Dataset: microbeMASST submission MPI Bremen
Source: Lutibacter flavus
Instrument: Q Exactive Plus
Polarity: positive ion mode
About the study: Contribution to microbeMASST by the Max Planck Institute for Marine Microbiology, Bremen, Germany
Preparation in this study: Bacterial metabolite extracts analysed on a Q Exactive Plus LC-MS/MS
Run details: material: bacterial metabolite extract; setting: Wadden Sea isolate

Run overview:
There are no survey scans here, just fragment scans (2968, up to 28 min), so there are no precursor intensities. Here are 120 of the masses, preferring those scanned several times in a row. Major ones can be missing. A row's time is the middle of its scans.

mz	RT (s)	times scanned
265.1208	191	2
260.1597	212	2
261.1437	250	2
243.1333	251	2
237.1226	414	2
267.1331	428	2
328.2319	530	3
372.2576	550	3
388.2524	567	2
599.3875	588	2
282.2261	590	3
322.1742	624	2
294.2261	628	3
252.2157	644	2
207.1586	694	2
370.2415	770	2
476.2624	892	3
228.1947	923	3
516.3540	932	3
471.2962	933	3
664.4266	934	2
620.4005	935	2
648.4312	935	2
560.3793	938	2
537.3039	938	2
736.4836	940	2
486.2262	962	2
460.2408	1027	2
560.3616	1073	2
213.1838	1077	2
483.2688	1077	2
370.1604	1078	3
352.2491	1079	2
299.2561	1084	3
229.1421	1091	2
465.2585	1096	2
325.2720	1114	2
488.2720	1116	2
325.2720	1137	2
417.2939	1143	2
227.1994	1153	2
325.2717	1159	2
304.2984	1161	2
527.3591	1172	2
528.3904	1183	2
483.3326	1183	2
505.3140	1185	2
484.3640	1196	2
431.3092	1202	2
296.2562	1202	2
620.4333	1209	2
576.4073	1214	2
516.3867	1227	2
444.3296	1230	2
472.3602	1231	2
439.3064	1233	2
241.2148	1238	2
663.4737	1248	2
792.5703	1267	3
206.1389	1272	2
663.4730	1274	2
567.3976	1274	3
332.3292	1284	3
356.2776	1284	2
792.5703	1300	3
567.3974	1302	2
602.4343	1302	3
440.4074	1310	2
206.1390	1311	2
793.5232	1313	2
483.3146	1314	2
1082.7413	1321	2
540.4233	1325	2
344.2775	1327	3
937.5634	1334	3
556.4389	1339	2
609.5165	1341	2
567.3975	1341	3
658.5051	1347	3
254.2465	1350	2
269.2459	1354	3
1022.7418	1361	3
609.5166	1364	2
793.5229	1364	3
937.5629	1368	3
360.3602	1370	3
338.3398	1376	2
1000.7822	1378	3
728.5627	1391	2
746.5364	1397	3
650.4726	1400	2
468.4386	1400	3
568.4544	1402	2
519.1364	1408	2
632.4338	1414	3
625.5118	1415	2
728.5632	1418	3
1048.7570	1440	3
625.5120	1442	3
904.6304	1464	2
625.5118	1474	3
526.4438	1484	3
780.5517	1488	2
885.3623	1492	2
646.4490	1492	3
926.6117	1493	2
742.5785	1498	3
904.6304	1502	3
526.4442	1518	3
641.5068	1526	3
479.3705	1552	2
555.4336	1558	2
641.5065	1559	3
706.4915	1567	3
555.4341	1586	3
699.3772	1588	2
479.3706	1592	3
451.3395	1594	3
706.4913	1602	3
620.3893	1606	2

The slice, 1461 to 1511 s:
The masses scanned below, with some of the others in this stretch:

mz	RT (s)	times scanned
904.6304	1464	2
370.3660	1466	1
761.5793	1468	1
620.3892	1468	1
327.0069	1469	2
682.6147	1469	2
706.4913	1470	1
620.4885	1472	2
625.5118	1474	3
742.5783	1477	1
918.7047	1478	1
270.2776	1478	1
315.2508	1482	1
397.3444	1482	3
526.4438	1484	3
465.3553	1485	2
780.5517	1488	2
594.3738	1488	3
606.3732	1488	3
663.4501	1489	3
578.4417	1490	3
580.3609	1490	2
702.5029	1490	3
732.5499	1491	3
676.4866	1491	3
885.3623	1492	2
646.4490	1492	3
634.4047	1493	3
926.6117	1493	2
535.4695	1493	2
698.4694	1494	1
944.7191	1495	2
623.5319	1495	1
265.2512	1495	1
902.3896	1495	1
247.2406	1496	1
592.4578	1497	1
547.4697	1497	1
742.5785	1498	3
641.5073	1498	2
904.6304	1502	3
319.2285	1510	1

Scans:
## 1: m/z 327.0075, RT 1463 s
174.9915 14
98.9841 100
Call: Best ion formula, uncertain: C9H19Cl3O4P+.

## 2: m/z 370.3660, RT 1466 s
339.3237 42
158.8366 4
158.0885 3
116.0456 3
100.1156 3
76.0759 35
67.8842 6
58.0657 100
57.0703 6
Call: C23H48NO2+; most likely C23H47NO2 as [M+H]+. No structure assigned. Confidence 0.99. Likely class: Fatty Acyls.
Structure candidates for C23H47NO2 [M+H]+, most likely first: CCCCCCCCCCCCCCCCCCCC(=O)N(C)CCO (in silico), p=0.06 | N-(2-hydroxypropyl)icosanamide, CCCCCCCCCCCCCCCCCCCC(=O)NCC(C)O, p=0.04 | N-(2-hydroxyethyl)-N,3,7,11,15-pentamethylhexadecanamide, CC(C)CCCC(C)CCCC(C)CCCC(C)CC(=O)N(C)CCO, p=0.03 | not listed, p=0.87

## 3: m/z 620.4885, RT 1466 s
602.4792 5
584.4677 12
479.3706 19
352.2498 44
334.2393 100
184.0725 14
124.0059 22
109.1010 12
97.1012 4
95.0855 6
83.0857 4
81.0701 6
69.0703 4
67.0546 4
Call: Tentatively Sulfobacin A, CC(C)CCCCCCCCCCCC(O)CC(=O)NC(CS(=O)(=O)O)C(O)CCCCCCCCCCCC(C)C or a related isomer (C34H69NO6S, [M+H]+). Confidence 0.55. Likely class: Fatty Acyls.

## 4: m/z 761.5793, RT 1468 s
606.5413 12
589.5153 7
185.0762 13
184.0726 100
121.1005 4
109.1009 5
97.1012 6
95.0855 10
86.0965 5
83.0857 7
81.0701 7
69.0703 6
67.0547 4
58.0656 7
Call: Assigned product ions: 184.0726 C5H15NO4P+, 95.0855 C7H11+, 83.0857 C6H11+, 81.0701 C6H9+. Best ion formula, uncertain: C41H82N2O8P+.

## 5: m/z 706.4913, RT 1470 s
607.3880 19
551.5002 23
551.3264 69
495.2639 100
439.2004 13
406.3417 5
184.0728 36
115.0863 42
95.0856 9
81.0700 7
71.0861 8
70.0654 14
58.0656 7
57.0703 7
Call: Small ions: 115.0863 C5H11N2O+, 95.0856 C7H11+, 71.0861 C5H11+, 70.0654 C4H8N+, 57.0703 C4H9+.

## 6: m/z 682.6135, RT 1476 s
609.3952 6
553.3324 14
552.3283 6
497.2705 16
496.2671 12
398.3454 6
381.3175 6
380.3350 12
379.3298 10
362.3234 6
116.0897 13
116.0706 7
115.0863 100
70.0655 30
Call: C41H81N2O5+; most likely C41H80N2O5 as [M+H]+. No structure assigned. What was isolated is the M+1 isotope of that ion. Confidence 0.71.

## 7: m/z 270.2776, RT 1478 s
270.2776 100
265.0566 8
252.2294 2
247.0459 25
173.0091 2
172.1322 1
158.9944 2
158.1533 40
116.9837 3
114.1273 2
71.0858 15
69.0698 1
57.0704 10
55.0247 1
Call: Best ion formula, uncertain: C17H36NO+. Possibly formed in the source. Confidence 0.59.

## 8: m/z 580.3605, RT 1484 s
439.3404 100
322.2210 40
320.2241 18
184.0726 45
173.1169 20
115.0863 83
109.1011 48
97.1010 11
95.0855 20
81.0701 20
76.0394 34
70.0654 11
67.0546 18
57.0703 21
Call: Best ion formula, uncertain: C28H55NO9P+. Confidence 0.81. Likely class: Glycerophospholipids.

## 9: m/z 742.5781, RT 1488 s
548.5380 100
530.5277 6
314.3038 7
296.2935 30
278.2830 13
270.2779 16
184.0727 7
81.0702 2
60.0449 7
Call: Fragment formulas: 548.5380 C36H70NO2+, 296.2935 C19H38NO+, 270.2779 C17H36NO+. Best ion formula, uncertain: C42H80NO9+. Confidence 0.65.
Structure candidates, most likely first: GlcAbeta-Cer(d18:1/18:0), CCCCCCCCCCCCCC=CC(O)C(COC1OC(C(=O)O)C(O)C(O)C1O)NC(=O)CCCCCCCCCCCCCCCCC as [M+H]+, p=0.05 | CCCCCCCCCCCCCCCCC(=O)NC(COC1OC(C(=O)O)C(O)C(O)C1O)C(O)C(O)CCCCCCCCCCCCCCC as [M+H-H2O]+ (in silico), p=0.05 | not listed, p=0.90

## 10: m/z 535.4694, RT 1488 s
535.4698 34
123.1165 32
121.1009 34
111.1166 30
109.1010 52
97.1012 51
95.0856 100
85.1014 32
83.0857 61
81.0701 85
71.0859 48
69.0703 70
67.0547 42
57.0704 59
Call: Peaks explained: 95.0856 C7H11+, 81.0701 C6H9+, 69.0703 C5H9+. C34H63O4+; most likely C34H64O5 as [M+H-H2O]+. No structure assigned. Confidence 0.81. Likely class: Glycerolipids.

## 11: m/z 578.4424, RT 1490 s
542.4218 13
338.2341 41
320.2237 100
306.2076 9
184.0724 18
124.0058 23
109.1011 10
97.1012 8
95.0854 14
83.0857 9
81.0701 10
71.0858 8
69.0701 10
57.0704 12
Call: C31H64NO6S+; most likely C31H63NO6S as [M+H]+. No structure assigned. Confidence 0.98. Likely class: Fatty Acyls.
Structure candidates for C31H63NO6S [M+H]+, most likely first: CCCCCCCCCCCCCC(O)C(=O)NC(CS(=O)(=O)O)C(O)CCCCCCCCCCCCC, p=0.12 | CC(C)CCCCCCCCCCC(O)C(=O)NC(CS(=O)(=O)O)C(O)CCCCCCCCCCC(C)C (in silico), p=0.08 | not listed, p=0.80

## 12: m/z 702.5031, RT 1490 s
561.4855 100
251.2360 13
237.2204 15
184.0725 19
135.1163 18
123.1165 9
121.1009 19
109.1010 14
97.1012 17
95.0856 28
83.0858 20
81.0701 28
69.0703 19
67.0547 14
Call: Assigned product ions: 561.4855 C36H65O4+, 121.1009 C9H13+, 95.0856 C7H11+, 83.0858 C6H11+, 81.0701 C6H9+, 69.0703 C5H9+. Composition C38H73NO8P+; not identified further. Confidence 1.00. Likely class: Glycerophospholipids.

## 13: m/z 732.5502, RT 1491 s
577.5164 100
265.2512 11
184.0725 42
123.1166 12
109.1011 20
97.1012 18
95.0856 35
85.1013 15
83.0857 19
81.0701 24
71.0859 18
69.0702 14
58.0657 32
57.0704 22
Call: Peaks explained: 577.5164 C37H69O4+, 184.0725 C5H15NO4P+, 95.0856 C7H11+. C40H79NO8P+; most likely C40H78NO8P as [M+H]+. No structure assigned. Confidence 0.99. Likely class: Glycerophospholipids.
Structure candidates for C40H78NO8P [M+H]+, most likely first: PE-NMe(18:0/16:1(9Z)), CCCCCCC=CCCCCCCCC(=O)OC(COC(=O)CCCCCCCCCCCCCCCCC)COP(=O)(O)OCCNC, p=0.19 | PE-NMe(16:1(9Z)/18:0), CCCCCCC=CCCCCCCCC(=O)OCC(COP(=O)(O)OCCNC)OC(=O)CCCCCCCCCCCCCCCCC, p=0.16 | not listed, p=0.65

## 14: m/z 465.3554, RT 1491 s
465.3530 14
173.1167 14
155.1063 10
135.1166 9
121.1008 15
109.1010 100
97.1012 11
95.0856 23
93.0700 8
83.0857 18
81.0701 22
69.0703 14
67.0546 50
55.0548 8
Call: Best ion formula, uncertain: C28H49O5+. Possibly formed in the source. Confidence 0.88.

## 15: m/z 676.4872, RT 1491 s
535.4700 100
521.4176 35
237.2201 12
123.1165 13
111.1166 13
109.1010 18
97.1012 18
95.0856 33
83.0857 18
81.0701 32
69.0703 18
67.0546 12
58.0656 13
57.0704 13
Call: phosphatidylethanolamine; PE 31:1; C36H70NO8P; [M+H]+.

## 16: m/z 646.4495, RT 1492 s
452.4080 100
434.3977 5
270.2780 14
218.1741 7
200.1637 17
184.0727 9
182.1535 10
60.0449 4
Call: Tentative formulas, best first: C34H64NO10+, score 0.76. Assuming C34H64NO10+: peaks explained: 452.4080 C28H54NO3+, 270.2780 C17H36NO+, 200.1637 C11H22NO2+, 182.1535 C11H20NO+.

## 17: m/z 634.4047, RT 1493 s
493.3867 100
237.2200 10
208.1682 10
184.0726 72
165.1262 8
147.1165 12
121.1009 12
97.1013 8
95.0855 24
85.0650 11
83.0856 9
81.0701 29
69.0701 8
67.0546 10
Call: Peaks explained: 493.3867 C30H53O5+, 184.0726 C5H15NO4P+, 95.0855 C7H11+, 81.0701 C6H9+. Composition C32H61NO9P+; not identified further. Confidence 0.96. Likely class: Glycerophospholipids.

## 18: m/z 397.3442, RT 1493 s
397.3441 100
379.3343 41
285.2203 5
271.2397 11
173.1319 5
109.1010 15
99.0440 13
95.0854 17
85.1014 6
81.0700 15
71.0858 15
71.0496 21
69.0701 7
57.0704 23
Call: Composition C28H45O+; not identified further. Confidence 1.00. Likely class: Steroids and steroid derivatives.

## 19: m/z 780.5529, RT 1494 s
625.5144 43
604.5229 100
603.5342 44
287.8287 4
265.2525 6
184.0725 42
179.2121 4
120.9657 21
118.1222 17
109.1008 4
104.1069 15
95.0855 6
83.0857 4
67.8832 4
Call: Mass differences fit C6H8O6 to 604.5229. Small ions: 118.1222 C6H16NO+, 104.1069 C5H14NO+, 95.0855 C7H11+. Commonly read as 104.1069 (choline), though other structures fit.

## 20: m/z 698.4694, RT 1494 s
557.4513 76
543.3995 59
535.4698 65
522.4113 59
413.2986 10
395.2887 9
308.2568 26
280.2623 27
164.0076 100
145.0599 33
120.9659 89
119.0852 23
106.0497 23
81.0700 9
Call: Fragment formulas: 557.4513 C34H62NaO4+, 522.4113 C29H57NNaO5+, 164.0076 C2H8NNaO4P+. C36H70NNaO8P+; most likely C36H70NO8P as [M+Na]+. No structure assigned. Confidence 0.93. Likely class: Glycerophospholipids.

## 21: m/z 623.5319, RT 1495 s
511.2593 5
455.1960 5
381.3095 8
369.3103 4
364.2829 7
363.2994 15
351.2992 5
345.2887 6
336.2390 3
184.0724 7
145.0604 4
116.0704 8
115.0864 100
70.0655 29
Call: C37H71N2O5+; most likely C37H70N2O5 as [M+H]+. No structure assigned. Confidence 0.98. Likely class: Carboxylic acids and derivatives.
Structure candidates for C37H70N2O5 [M+H]+, most likely first: CCCCCCCC=CC(CCCCCCC(=O)NC(CCCN)C(=O)O)OC(=O)CCCCCCCCCCCCCC, p=0.16 | CCCCCCC=CCCCCCCCC(=O)OC(CCCCCCCC)CCCCCCC(=O)NC(CCCN)C(=O)O, p=0.06 | CCCCCCCCC=CCCCC(CCCCCCCC(=O)NC(CCCN)C(=O)O)OC(=O)CCCCCCCCC, p=0.05 | not listed, p=0.73

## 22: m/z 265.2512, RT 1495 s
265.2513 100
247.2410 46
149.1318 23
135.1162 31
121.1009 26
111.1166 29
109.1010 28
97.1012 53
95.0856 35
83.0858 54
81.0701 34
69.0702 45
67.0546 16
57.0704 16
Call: Fragments: 247.2410 C18H31+, 97.1012 C7H13+, 83.0858 C6H11+, 69.0702 C5H9+. Composition C18H33O+; not identified further. Confidence 1.00.

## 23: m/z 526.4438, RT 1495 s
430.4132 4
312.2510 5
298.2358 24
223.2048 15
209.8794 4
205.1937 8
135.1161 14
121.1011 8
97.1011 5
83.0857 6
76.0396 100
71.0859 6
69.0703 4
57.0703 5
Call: C31H60NO5+; most likely C31H59NO5 as [M+H]+. No structure assigned. Confidence 0.98. Likely class: Carboxylic acids and derivatives.
Structure candidates for C31H59NO5 [M+H]+, most likely first: 2-(8-tetradecanoyloxypentadecanoylamino)acetic acid, CCCCCCCCCCCCCC(=O)OC(CCCCCCC)CCCCCCC(=O)NCC(=O)O, p=0.15 | 2-(8-pentadecanoyloxytetradecanoylamino)acetic acid, CCCCCCCCCCCCCCC(=O)OC(CCCCCC)CCCCCCC(=O)NCC(=O)O, p=0.06 | CC(C)CCCCCCCCCCC(=O)OC(CCCCCCCCCC(C)C)CC(=O)NCC(=O)O (in silico), p=0.03 | not listed, p=0.76

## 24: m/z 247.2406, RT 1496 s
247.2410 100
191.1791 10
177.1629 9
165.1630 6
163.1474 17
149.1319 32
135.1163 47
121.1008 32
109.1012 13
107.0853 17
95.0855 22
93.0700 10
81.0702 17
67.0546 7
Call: Composition C18H31+; not identified further. Confidence 1.00.

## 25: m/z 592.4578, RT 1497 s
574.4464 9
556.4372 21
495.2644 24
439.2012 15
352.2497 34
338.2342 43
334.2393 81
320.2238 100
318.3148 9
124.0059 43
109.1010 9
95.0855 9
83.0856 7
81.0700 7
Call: Fragment formulas: 338.2342 C16H36NO4S+, 334.2393 C17H36NO3S+, 320.2238 C16H34NO3S+, 124.0059 C2H6NO3S+. C32H66NO6S+; most likely C32H65NO6S as [M+H]+. No structure assigned. Confidence 0.91. Likely class: Fatty Acyls.
Structure candidates for C32H65NO6S [M+H]+, most likely first: CC(C)CCCCCCCCCCCC(O)C(CS(=O)(=O)O)NC(=O)C(O)CCCCCCCCCCC(C)C, p=0.23 | CCCCCCCCCCCCCCC(O)C(CS(=O)(=O)O)NC(=O)C(O)CCCCCCCCCCCCC, p=0.03 | not listed, p=0.74

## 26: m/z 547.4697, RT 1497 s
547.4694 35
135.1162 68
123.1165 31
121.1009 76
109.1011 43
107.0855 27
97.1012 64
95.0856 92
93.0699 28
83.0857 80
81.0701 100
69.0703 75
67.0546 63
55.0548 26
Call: Assigned product ions: 95.0856 C7H11+, 83.0857 C6H11+, 81.0701 C6H9+. Composition C35H63O4+; not identified further. Confidence 0.99.

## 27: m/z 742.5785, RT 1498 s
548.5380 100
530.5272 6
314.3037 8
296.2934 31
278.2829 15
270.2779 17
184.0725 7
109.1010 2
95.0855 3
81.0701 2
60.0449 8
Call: Best ion formula, uncertain: C42H80NO9+. Confidence 0.65.
Structure candidates, most likely first: GlcAbeta-Cer(d18:1/18:0), CCCCCCCCCCCCCC=CC(O)C(COC1OC(C(=O)O)C(O)C(O)C1O)NC(=O)CCCCCCCCCCCCCCCCC as [M+H]+, p=0.05 | CCCCCCCCCCCCCCCCC(=O)NC(COC1OC(C(=O)O)C(O)C(O)C1O)C(O)C(O)CCCCCCCCCCCCCCC as [M+H-H2O]+ (in silico), p=0.05 | not listed, p=0.90

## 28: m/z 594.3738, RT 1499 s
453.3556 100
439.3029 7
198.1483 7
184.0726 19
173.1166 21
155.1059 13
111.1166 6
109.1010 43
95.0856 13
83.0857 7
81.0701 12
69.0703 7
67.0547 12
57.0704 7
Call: Composition C29H57NO9P+; not identified further. Confidence 0.99. Likely class: Glycerophospholipids.

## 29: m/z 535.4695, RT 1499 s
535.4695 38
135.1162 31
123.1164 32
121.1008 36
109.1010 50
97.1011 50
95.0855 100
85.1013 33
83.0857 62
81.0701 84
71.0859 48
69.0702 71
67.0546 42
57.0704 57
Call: Composition C34H63O4+; not identified further. Confidence 1.00. Likely class: Glycerolipids.

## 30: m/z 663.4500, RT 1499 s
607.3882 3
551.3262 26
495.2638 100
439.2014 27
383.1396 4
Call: Level 2: Tris(2,4-di-tert-butylphenyl)phosphate | C42H63O4P | [M+H]+ | CC(C)(C)c1ccc(OP(=O)(Oc2ccc(C(C)(C)C)cc2C(C)(C)C)Oc2ccc(C(C)(C)C)cc2C(C)(C)C)c(C(C)(C)C)c1. Belongs to Organic acids and derivatives > Organic phosphoric acids and derivatives.

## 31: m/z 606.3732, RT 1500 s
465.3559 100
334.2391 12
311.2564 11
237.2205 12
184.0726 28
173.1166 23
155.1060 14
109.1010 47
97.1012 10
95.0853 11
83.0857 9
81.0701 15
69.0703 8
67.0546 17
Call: Composition C30H57NO9P+; not identified further. Confidence 0.97. Likely class: Glycerophospholipids.

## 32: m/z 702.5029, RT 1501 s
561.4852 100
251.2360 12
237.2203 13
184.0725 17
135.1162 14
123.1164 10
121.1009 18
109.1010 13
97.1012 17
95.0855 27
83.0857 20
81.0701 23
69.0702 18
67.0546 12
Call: Composition C38H73NO8P+; not identified further. Confidence 1.00.

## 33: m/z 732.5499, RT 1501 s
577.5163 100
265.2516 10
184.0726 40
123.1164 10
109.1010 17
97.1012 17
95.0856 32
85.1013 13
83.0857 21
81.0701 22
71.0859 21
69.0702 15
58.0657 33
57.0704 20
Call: Peaks explained: 577.5163 C37H69O4+, 184.0726 C5H15NO4P+. C40H79NO8P+; most likely C40H78NO8P as [M+H]+. No structure assigned. Confidence 0.99. Likely class: Glycerophospholipids.
Structure candidates for C40H78NO8P [M+H]+, most likely first: PE-NMe(18:0/16:1(9Z)), CCCCCCC=CCCCCCCCC(=O)OC(COC(=O)CCCCCCCCCCCCCCCCC)COP(=O)(O)OCCNC, p=0.19 | PE-NMe(16:1(9Z)/18:0), CCCCCCC=CCCCCCCCC(=O)OCC(COP(=O)(O)OCCNC)OC(=O)CCCCCCCCCCCCCCCCC, p=0.16 | not listed, p=0.65

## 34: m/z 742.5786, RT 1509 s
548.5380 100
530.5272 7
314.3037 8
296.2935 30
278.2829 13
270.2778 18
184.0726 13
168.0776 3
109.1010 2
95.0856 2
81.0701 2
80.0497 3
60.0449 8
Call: Peaks explained: 548.5380 C36H70NO2+, 296.2935 C19H38NO+, 270.2778 C17H36NO+. Best ion formula, uncertain: C42H80NO9+. Confidence 0.65.
Structure candidates, most likely first: GlcAbeta-Cer(d18:1/18:0), CCCCCCCCCCCCCC=CC(O)C(COC1OC(C(=O)O)C(O)C(O)C1O)NC(=O)CCCCCCCCCCCCCCCCC as [M+H]+, p=0.05 | CCCCCCCCCCCCCCCCC(=O)NC(COC1OC(C(=O)O)C(O)C(O)C1O)C(O)C(O)CCCCCCCCCCCCCCC as [M+H-H2O]+ (in silico), p=0.05 | not listed, p=0.90

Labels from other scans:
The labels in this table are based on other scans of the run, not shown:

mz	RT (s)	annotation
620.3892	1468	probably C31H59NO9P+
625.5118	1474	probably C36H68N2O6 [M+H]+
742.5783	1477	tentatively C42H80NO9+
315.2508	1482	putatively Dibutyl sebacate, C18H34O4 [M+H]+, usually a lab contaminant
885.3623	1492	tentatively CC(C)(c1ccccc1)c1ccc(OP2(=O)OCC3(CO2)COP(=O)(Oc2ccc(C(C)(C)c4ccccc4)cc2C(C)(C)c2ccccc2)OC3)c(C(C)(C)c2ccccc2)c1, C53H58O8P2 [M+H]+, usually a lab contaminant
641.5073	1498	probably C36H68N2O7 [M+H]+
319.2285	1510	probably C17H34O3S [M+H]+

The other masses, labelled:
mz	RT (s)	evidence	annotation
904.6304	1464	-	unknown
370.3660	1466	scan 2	probably C23H47NO2 [M+H]+
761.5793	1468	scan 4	tentatively C41H82N2O8P+
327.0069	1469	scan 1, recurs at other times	tentatively C9H19Cl3O4P+ (perhaps background, or a peak's tail)
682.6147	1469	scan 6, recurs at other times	perhaps an isotope peak of C41H81N2O5+ (perhaps background, or a peak's tail)
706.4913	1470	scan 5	unknown
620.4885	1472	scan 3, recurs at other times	tentatively Sulfobacin A or an isomer, C34H69NO6S [M+H]+ (perhaps background, or a peak's tail)
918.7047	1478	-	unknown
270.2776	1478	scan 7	tentatively C17H36NO+
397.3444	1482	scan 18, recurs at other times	C28H45O+ (perhaps background, or a peak's tail)
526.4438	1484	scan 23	probably C31H59NO5 [M+H]+
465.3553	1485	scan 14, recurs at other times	tentatively C28H49O5+ (perhaps background, or a peak's tail)
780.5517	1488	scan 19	unknown
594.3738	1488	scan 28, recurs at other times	C29H57NO9P+ (perhaps background, or a peak's tail)
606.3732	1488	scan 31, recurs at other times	C30H57NO9P+ (perhaps background, or a peak's tail)
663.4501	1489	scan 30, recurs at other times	putatively Tris(2,4-di-tert-butylphenyl)phosphate, C42H63O4P [M+H]+, usually a lab contaminant (perhaps background, or a peak's tail)
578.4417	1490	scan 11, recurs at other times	probably C31H63NO6S [M+H]+ (perhaps background, or a peak's tail)
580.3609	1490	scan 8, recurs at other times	tentatively C28H55NO9P+ (perhaps background, or a peak's tail)
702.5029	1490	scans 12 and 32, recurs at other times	C38H73NO8P+ (perhaps background, or a peak's tail)
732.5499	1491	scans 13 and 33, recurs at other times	probably C40H78NO8P [M+H]+ (perhaps background, or a peak's tail)
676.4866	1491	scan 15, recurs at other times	PE 31:1, C36H70NO8P [M+H]+ (perhaps background, or a peak's tail)
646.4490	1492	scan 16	unknown
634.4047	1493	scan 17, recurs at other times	C32H61NO9P+ (perhaps background, or a peak's tail)
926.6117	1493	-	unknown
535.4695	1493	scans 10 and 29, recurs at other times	probably C34H64O5 [M+H-H2O]+ (perhaps background, or a peak's tail)
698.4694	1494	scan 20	probably C36H70NO8P [M+Na]+
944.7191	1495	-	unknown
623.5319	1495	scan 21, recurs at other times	probably C37H70N2O5 [M+H]+ (perhaps background, or a peak's tail)
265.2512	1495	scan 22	C18H33O+
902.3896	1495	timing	probably [M+NH4]+ of the molecule that gives 885.3623 (C53H58O8P2), usually a lab contaminant
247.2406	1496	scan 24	C18H31+
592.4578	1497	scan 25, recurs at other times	probably C32H65NO6S [M+H]+ (perhaps background, or a peak's tail)
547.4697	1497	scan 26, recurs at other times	C35H63O4+ (perhaps background, or a peak's tail)
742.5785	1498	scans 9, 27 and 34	tentatively C42H80NO9+
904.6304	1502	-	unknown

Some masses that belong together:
- At 1492 s, 2 masses probably come from one molecule, tentatively CC(C)(c1ccccc1)c1ccc(OP2(=O)OCC3(CO2)COP(=O)(Oc2ccc(C(C)(C)c4ccccc4)cc2C(C)(C)c2ccccc2)OC3)c(C(C)(C)c2ccccc2)c1 (C53H58O8P2), usually a lab contaminant: 885.3623 [M+H]+ and 902.3896 [M+NH4]+.